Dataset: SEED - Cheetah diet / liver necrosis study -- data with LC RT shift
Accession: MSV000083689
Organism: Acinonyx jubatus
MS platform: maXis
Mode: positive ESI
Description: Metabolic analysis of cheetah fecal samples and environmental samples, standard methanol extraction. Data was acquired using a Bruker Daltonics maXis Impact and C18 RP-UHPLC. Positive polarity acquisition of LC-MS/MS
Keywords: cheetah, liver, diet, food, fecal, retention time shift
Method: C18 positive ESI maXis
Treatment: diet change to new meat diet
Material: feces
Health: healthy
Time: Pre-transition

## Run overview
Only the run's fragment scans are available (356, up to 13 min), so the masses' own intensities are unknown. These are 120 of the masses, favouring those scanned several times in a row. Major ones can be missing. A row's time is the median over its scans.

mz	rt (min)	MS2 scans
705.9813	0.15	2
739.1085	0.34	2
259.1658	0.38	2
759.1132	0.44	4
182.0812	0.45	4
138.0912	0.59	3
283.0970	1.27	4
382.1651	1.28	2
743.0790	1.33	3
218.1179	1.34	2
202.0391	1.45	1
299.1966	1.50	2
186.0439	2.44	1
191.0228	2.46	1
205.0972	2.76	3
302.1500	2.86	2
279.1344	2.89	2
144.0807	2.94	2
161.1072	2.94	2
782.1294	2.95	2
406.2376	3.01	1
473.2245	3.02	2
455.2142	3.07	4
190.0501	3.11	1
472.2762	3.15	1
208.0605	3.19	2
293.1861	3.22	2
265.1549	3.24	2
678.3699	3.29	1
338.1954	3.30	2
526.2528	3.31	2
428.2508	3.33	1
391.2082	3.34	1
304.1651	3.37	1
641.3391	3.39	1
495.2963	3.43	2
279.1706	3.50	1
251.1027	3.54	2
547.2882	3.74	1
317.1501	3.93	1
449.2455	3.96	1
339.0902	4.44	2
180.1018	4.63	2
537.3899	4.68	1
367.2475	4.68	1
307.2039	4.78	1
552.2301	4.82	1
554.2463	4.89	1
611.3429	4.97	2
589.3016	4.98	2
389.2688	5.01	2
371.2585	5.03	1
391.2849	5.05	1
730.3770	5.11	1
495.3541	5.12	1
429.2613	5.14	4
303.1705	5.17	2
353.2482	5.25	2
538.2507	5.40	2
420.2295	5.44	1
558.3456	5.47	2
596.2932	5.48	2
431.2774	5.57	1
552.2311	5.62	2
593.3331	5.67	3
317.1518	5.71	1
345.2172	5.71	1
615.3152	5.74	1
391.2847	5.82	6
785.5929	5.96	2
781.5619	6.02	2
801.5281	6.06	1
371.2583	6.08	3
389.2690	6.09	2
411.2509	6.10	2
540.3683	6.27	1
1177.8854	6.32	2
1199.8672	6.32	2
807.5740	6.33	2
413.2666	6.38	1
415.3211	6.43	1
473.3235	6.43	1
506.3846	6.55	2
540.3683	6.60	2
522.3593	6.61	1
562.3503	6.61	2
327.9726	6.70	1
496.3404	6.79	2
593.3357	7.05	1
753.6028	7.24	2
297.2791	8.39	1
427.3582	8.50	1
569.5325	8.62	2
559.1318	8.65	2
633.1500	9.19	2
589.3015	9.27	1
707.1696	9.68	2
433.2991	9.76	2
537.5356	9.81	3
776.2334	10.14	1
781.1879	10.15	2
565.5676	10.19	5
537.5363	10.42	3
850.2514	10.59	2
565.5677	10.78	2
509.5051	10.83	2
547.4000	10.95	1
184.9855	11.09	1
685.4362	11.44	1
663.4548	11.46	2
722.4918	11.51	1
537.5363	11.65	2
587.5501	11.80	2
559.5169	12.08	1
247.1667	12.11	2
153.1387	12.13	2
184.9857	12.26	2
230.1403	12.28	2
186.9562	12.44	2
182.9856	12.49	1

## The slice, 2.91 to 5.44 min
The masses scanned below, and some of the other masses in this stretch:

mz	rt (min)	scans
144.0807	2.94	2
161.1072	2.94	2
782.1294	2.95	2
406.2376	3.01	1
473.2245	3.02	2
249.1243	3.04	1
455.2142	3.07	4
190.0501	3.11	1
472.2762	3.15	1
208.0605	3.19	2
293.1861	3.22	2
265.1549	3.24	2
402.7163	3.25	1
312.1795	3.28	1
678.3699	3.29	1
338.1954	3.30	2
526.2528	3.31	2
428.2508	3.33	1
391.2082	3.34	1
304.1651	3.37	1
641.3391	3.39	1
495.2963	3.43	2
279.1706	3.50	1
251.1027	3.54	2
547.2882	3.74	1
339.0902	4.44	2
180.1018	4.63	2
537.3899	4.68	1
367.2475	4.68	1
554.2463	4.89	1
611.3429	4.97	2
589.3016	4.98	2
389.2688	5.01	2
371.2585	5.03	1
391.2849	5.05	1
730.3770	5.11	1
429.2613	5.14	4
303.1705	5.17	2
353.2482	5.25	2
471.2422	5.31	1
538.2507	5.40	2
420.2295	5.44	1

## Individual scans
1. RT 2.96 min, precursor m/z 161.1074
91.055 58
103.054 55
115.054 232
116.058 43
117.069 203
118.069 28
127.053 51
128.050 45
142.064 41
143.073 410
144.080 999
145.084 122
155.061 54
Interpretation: [M+H]+ of C10H12N2, probably Tryptamine, NCCc1c[nH]c2ccccc12. (p = 0.83). Class: Indoles and derivatives.
Assigned peaks:
- 144.080 = C10H10N+ loss of NH3
- 143.073 = C10H9N+•
- 115.054 = C9H7+ loss of CH6N2
- 103.054 = C8H7+ loss of C2H6N2
- 91.055 = C7H7+ loss of C3H6N2
Candidates for C10H12N2 [M+H]+, with the chance of each:
- Tryptamine, NCCc1c[nH]c2ccccc12: 0.83
- something else: 0.17

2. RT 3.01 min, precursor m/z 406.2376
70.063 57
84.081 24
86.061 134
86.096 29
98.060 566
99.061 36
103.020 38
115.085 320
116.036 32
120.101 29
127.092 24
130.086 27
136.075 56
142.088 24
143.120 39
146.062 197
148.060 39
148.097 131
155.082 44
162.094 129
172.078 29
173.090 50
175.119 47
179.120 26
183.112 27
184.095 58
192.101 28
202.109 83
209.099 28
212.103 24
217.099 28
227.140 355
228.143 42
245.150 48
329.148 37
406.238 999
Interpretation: Low-mass fragments fit 155.082 C7H11N2O2+, 148.097 C6H14NO3+, 98.060 C5H8NO+, 86.096 C5H12N+, 86.061 C4H8NO+.

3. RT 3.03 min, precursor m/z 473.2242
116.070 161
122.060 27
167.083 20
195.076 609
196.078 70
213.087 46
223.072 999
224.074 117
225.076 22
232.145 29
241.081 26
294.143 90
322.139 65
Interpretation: Ion formula probably C20H33N4O9+. Another ion of the same compound would help confirm this. (p = 0.62).
Assigned peaks:
- 322.139 = C15H20N3O5+
- 223.072 = C10H11N2O4+
- 213.087 = C9H13N2O4+
- 195.076 = C9H11N2O3+
- 116.070 = C5H10NO2+

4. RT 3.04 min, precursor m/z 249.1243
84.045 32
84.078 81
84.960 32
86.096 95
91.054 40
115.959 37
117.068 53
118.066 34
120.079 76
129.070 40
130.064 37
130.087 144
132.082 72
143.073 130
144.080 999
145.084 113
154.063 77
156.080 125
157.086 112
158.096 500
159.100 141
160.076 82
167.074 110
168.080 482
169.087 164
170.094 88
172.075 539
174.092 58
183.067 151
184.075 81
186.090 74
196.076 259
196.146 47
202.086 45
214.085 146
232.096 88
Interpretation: C13H17N2O3+; most likely C13H16N2O3 as [M+H]+. No structure assigned. (p = 0.81).
Assigned peaks:
- 232.096 = C13H14NO3+ loss of NH3
- 214.085 = C13H12NO2+ loss of H2O + NH3
- 202.086 = C12H12NO2+ loss of CH5NO
- 196.076 = C13H10NO+ loss of 2 H2O + NH3
- 184.075 = C12H10NO+
- 183.067 = C12H9NO+•
- 172.075 = C11H10NO+ loss of C2H7NO2
- 168.080 = C12H10N+
- 160.076 = C10H10NO+ loss of C3H7NO2
- 158.096 = C11H12N+ loss of C2H5NO3
- 157.086 = C8H13O3+ loss of C5H4N2
- 156.080 = C11H10N+ loss of C2H7NO3
- 144.080 = C10H10N+
- 143.073 = C10H9N+•
- 132.082 = C9H10N+
- 130.087 = C6H12NO2+
- 91.054 = C7H7+
- 86.096 = C5H12N+
Candidates for C13H16N2O3 [M+H]+, with the chance of each:
- 2-amino-3-[2-(2-hydroxyethyl)-1H-indol-3-yl]propanoic acid, NC(Cc1c(CCO)[nH]c2ccccc12)C(=O)O: 0.26
- NC(CC12COCC1Nc1ccccc12)C(=O)O: 0.06
- NC(CC12CCOC1Nc1ccccc12)C(=O)O: 0.04
- NC(CC12OCCC1Nc1ccccc12)C(=O)O: 0.04
- something else: 0.60

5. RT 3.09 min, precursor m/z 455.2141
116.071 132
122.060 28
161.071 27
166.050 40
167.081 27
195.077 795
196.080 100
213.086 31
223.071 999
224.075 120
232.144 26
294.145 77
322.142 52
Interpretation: Ion formula probably C20H31N4O8+. Another ion of the same compound would help confirm this. (p = 0.54).
Assigned peaks:
- 294.145 = C14H20N3O4+
- 223.071 = C10H11N2O4+
- 195.077 = C9H11N2O3+
- 116.071 = C5H10NO2+

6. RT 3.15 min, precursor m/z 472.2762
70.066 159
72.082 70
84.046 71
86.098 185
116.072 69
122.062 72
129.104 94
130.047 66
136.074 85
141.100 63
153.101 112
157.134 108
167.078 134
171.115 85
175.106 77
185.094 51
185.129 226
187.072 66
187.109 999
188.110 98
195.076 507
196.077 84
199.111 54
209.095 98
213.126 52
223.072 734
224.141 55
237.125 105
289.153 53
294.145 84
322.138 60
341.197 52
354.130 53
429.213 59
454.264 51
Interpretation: C21H38N5O7+; most likely C21H37N5O7 as [M+H]+. No structure assigned. (p = 0.88). Class: Polypeptides. This scan alone may not settle the call.
Assigned peaks:
- 454.264 = C21H36N5O6+ loss of H2O
- 341.197 = C19H25N4O2+
- 294.145 = C14H20N3O4+
- 237.125 = C15H15N3+•
- 195.076 = C9H11N2O3+
- 187.109 = C8H15N2O3+
- 187.072 = C7H11N2O4+
- 185.129 = C9H17N2O2+
- 157.134 = C8H17N2O+
- 72.082 = C4H10N+
- 70.066 = C4H8N+

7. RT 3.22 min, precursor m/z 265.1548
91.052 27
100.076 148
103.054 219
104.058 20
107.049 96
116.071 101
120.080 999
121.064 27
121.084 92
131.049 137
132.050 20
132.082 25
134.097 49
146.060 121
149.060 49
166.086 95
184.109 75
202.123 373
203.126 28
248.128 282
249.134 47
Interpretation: [M+H]+ of C14H20N2O3, probably 2-(5-aminopentanoylamino)-3-phenylpropanoic acid, NCCCCC(=O)NC(Cc1ccccc1)C(=O)O. (p = 0.73). Class: Carboxylic acids and derivatives.
Assigned peaks:
- 248.128 = C14H18NO3+ loss of NH3
- 202.123 = C13H16NO+ loss of CH5NO2
- 166.086 = C9H12NO2+ from *NC(Cc1ccccc1)C(=O)O
- 149.060 = C9H9O2+ from *C(Cc1ccccc1)C(=O)O
- 146.060 = C9H8NO+
- 134.097 = C9H12N+
- 131.049 = C9H7O+
- 120.080 = C8H10N+ phenylalanine immonium
- 116.071 = C5H10NO2+
- 107.049 = C7H7O+
- 103.054 = C8H7+
- 100.076 = C5H10NO+ from *C(=O)CCCCN
Candidates for C14H20N2O3 [M+H]+, with the chance of each:
- 2-(5-aminopentanoylamino)-3-phenylpropanoic acid, NCCCCC(=O)NC(Cc1ccccc1)C(=O)O: 0.73
- something else: 0.27

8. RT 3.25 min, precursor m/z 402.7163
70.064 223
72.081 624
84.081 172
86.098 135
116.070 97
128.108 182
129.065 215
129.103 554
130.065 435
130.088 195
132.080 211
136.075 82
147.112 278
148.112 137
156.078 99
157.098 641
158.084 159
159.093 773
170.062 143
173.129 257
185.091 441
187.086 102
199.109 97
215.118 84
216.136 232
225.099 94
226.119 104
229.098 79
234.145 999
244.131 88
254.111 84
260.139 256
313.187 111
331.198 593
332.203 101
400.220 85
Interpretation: Low-mass fragments fit 173.129 C8H17N2O2+, 148.112 C10H14N+, 136.075 C8H10NO+, 130.065 C9H8N+, 116.070 C5H10NO2+, 72.081 C4H10N+, 70.064 C4H8N+.

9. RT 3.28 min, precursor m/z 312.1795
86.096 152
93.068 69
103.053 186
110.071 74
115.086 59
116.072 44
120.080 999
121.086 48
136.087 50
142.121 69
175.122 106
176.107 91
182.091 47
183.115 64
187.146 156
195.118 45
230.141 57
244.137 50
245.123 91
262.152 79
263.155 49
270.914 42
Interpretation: Low-mass fragments fit 136.087 C7H10N3+, 120.080 C8H10N+, 110.071 C5H8N3+, 86.096 C5H12N+.

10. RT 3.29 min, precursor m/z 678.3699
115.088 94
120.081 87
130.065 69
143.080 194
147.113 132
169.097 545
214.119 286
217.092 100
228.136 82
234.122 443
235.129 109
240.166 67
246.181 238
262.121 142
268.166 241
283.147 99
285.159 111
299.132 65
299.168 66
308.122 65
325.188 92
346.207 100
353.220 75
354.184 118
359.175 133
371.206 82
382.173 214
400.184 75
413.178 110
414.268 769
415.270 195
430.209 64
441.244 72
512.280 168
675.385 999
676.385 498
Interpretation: Low-mass fragments fit 147.113 C6H15N2O2+, 130.065 C9H8N+.

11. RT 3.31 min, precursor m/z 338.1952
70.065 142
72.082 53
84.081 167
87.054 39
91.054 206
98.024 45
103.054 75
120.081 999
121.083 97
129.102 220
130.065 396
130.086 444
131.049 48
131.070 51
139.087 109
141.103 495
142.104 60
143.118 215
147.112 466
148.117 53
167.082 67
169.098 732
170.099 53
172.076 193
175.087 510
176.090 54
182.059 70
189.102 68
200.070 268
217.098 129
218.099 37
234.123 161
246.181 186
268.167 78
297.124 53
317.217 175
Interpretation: Low-mass fragments fit 147.112 C6H15N2O2+, 143.118 C7H15N2O+, 141.103 C7H13N2O+, 139.087 C7H11N2O+, 130.065 C9H8N+, 120.081 C8H10N+, 103.054 C8H7+, 91.054 C7H7+, 84.081 C5H10N+, 70.065 C4H8N+.

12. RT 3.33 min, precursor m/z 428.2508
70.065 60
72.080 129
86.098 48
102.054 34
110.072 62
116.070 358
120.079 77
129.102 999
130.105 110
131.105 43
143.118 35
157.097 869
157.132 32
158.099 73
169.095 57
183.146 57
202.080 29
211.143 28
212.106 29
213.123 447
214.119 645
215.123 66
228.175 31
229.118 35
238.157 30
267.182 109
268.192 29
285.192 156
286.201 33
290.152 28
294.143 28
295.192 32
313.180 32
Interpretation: Tentatively CC(C)C(NC(=O)CN)C(=O)NCC(=O)NC(C(=O)N1CCCC1C(=O)O)C(C)C or a related isomer (C19H33N5O6, [M+H]+). (p = 0.60). Class: Polypeptides.
Assigned peaks:
- 285.192 = C13H25N4O3+
- 267.182 = C13H23N4O2+
- 214.119 = C9H16N3O3+
- 213.123 = C10H17N2O3+
- 157.097 = C7H13N2O2+
- 129.102 = C6H13N2O+
- 116.070 = C5H10NO2+
- 110.072 = C5H8N3+
- 72.080 = C4H10N+
- 70.065 = C4H8N+

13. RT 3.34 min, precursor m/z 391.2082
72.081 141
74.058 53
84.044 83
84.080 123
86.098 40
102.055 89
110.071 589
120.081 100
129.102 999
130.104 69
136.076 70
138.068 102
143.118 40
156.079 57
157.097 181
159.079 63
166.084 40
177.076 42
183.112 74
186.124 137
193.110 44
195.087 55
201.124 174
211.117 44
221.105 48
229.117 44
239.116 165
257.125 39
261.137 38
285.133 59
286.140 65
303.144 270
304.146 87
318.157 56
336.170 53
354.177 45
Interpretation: Ion formula probably C17H31N2O8+. The call may need more than this one scan. (p = 0.57).
Assigned peaks:
- 303.144 = C14H23O7+ loss of C3H8N2O
- 285.133 = C14H21O6+
- 239.116 = C12H17NO4+•
- 211.117 = C8H19O6+
- 195.087 = C7H15O6+
- 183.112 = C9H15N2O2+
- 177.076 = C7H13O5+
- 157.097 = C7H13N2O2+
- 138.068 = C8H10O2+•
- 136.076 = C8H10NO+
- 129.102 = C6H13N2O+
- 120.081 = C8H10N+
- 102.055 = C4H8NO2+
- 84.080 = C5H10N+
- 84.044 = C4H6NO+
- 72.081 = C4H10N+

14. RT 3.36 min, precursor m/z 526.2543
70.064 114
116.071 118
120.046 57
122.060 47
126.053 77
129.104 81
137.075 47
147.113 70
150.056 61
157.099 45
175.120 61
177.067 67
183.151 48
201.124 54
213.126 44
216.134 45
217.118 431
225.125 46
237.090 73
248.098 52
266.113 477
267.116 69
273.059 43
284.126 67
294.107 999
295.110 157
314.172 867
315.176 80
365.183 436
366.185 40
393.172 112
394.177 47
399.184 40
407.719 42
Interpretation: Low-mass fragments fit 147.113 C6H15N2O2+, 116.071 C5H10NO2+.

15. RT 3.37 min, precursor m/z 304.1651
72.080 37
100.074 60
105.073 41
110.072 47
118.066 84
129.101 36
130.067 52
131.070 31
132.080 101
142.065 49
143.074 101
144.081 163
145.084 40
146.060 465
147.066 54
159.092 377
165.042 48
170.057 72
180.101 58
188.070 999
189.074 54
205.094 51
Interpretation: Tentatively Val-trp, CC(C)C(N)C(=O)NC(Cc1c[nH]c2ccccc12)C(=O)O or a related isomer (C16H21N3O3, [M+H]+). (p = 0.62). Class: Carboxylic acids and derivatives.
Assigned peaks:
- 188.070 = C11H10NO2+
- 180.101 = C10H14NO2+
- 159.092 = C10H11N2+
- 146.060 = C9H8NO+
- 144.081 = C10H10N+
- 142.065 = C10H8N+
- 110.072 = C5H8N3+

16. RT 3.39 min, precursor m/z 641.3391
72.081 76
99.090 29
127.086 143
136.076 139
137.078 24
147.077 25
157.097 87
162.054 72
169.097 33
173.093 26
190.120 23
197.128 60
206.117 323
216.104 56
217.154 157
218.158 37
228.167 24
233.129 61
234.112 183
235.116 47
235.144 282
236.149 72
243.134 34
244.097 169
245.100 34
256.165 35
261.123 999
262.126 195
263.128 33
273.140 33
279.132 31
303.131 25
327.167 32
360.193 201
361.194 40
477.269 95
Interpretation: Low-mass fragments fit 157.097 C7H13N2O2+, 136.076 C8H10NO+, 127.086 C6H11N2O+, 72.081 C4H10N+.

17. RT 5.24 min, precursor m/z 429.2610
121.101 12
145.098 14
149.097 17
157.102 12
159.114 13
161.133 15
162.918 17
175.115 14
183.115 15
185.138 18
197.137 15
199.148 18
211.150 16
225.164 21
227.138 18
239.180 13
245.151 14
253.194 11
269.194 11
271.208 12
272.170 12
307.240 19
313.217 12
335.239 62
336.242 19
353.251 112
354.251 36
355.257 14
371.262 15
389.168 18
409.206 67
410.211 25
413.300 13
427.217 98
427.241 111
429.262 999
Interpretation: Composition C24H38NaO5+; not identified further. This scan alone may not settle the call.

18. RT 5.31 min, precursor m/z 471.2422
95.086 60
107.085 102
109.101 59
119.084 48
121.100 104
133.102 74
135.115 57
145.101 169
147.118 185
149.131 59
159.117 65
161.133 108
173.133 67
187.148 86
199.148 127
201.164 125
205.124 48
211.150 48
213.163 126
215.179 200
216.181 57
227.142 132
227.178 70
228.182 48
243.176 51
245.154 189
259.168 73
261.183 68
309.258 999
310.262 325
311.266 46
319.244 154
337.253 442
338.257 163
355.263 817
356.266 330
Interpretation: C24H39O7S+; most likely C24H38O7S as [M+H]+. No structure assigned. (p = 0.84). Class: Steroids and steroid derivatives.
Assigned peaks:
- 319.244 = C21H35S+
- 309.258 = C23H33+
- 259.168 = C17H23O2+
- 245.154 = C16H21O2+
- 227.142 = C16H19O+
- 215.179 = C16H23+
- 201.164 = C15H21+
- 199.148 = C15H19+
- 187.148 = C14H19+
- 173.133 = C13H17+
- 161.133 = C12H17+
- 159.117 = C12H15+
- 149.131 = C11H17+
- 147.118 = C11H15+
- 145.101 = C11H13+
- 133.102 = C10H13+
- 121.100 = C9H13+
- 109.101 = C8H13+
- 107.085 = C8H11+
- 95.086 = C7H11+
Candidates for C24H38O7S [M+H]+, with the chance of each:
- CC(CCC(=O)O)C1CCC2C3CCC4CC(OS(=O)(=O)O)CCC4(C)C3CC(=O)C12C (in silico): 0.13
- something else: 0.87

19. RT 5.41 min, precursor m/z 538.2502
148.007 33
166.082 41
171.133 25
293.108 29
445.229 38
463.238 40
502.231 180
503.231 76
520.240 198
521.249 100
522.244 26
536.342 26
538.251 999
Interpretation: Ion formula probably C30H34F2N3O4+. This scan alone may not settle the call. (p = 0.62).
Assigned peaks:
- 538.251 = precursor
- 521.249 = C30H33F2N3O3+•
- 520.240 = C30H32F2N3O3+ loss of H2O
- 502.231 = C30H30F2N3O2+ loss of 2 H2O
- 463.238 = C28H32FN2O3+ loss of C2H2FNO
- 166.082 = C4H12N3O4+
Candidates for C30H33F2N3O4 [M+H]+, with the chance of each:
- CC(C)(O)c1ccc(CN2CCC(c3ccc4ncc(C5CCC(=O)NC5=O)cc4c3F)C(C)(O)C2)cc1F: 0.12
- Cc1cccc(C(F)F)c1Oc1ccc(C(C)(C)O)cc1-c1cn(C)c(=O)c2[nH]c(C(=O)NC(C)(C)C)cc12: 0.03
- something else: 0.85

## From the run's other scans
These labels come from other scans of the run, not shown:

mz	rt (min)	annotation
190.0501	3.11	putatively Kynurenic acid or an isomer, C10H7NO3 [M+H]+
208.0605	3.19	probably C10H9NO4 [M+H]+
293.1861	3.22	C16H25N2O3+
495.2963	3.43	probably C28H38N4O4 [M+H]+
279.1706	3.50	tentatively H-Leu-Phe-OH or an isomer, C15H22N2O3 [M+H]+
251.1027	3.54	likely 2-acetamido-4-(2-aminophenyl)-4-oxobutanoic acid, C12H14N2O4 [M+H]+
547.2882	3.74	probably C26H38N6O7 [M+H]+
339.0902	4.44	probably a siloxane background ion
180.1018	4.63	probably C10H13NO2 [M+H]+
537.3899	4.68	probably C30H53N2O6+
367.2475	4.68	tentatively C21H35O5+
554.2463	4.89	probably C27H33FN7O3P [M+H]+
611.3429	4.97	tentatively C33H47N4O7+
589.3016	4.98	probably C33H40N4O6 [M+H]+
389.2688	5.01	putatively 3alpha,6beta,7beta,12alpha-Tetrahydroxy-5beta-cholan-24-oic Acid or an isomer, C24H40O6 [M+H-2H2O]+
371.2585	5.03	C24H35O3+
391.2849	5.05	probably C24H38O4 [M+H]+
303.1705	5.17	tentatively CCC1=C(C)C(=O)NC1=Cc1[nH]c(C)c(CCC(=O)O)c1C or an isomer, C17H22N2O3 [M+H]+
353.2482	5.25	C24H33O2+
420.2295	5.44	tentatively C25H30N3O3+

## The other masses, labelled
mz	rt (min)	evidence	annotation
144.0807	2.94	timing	probably [M+H-NH3]+ of the molecule that gives 161.1072 (likely Tryptamine)
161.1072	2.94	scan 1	likely Tryptamine, C10H12N2 [M+H]+
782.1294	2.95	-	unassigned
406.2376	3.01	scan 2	unassigned
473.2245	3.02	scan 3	tentatively C20H33N4O9+
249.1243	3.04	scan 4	probably C13H16N2O3 [M+H]+
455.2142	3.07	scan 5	tentatively C20H31N4O8+
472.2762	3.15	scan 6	probably C21H37N5O7 [M+H]+
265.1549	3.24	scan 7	likely 2-(5-aminopentanoylamino)-3-phenylpropanoic acid, C14H20N2O3 [M+H]+
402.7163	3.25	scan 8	unassigned
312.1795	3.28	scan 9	unassigned
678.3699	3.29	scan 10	unassigned
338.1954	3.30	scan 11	unassigned
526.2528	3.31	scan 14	unassigned
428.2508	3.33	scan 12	tentatively CC(C)C(NC(=O)CN)C(=O)NCC(=O)NC(C(=O)N1CCCC1C(=O)O)C(C)C or an isomer, C19H33N5O6 [M+H]+
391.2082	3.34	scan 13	tentatively C17H31N2O8+
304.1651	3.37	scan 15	tentatively Val-trp or an isomer, C16H21N3O3 [M+H]+
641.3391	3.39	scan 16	unassigned
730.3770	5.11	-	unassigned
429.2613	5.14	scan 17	probably C24H38NaO5+
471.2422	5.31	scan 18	probably C24H38O7S [M+H]+
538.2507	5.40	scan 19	tentatively C30H34F2N3O4+

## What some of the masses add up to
- At 2.94 min, 2 masses probably come from one molecule, likely Tryptamine (C10H12N2): 161.1072 [M+H]+ and 144.0807 [M+H-NH3]+.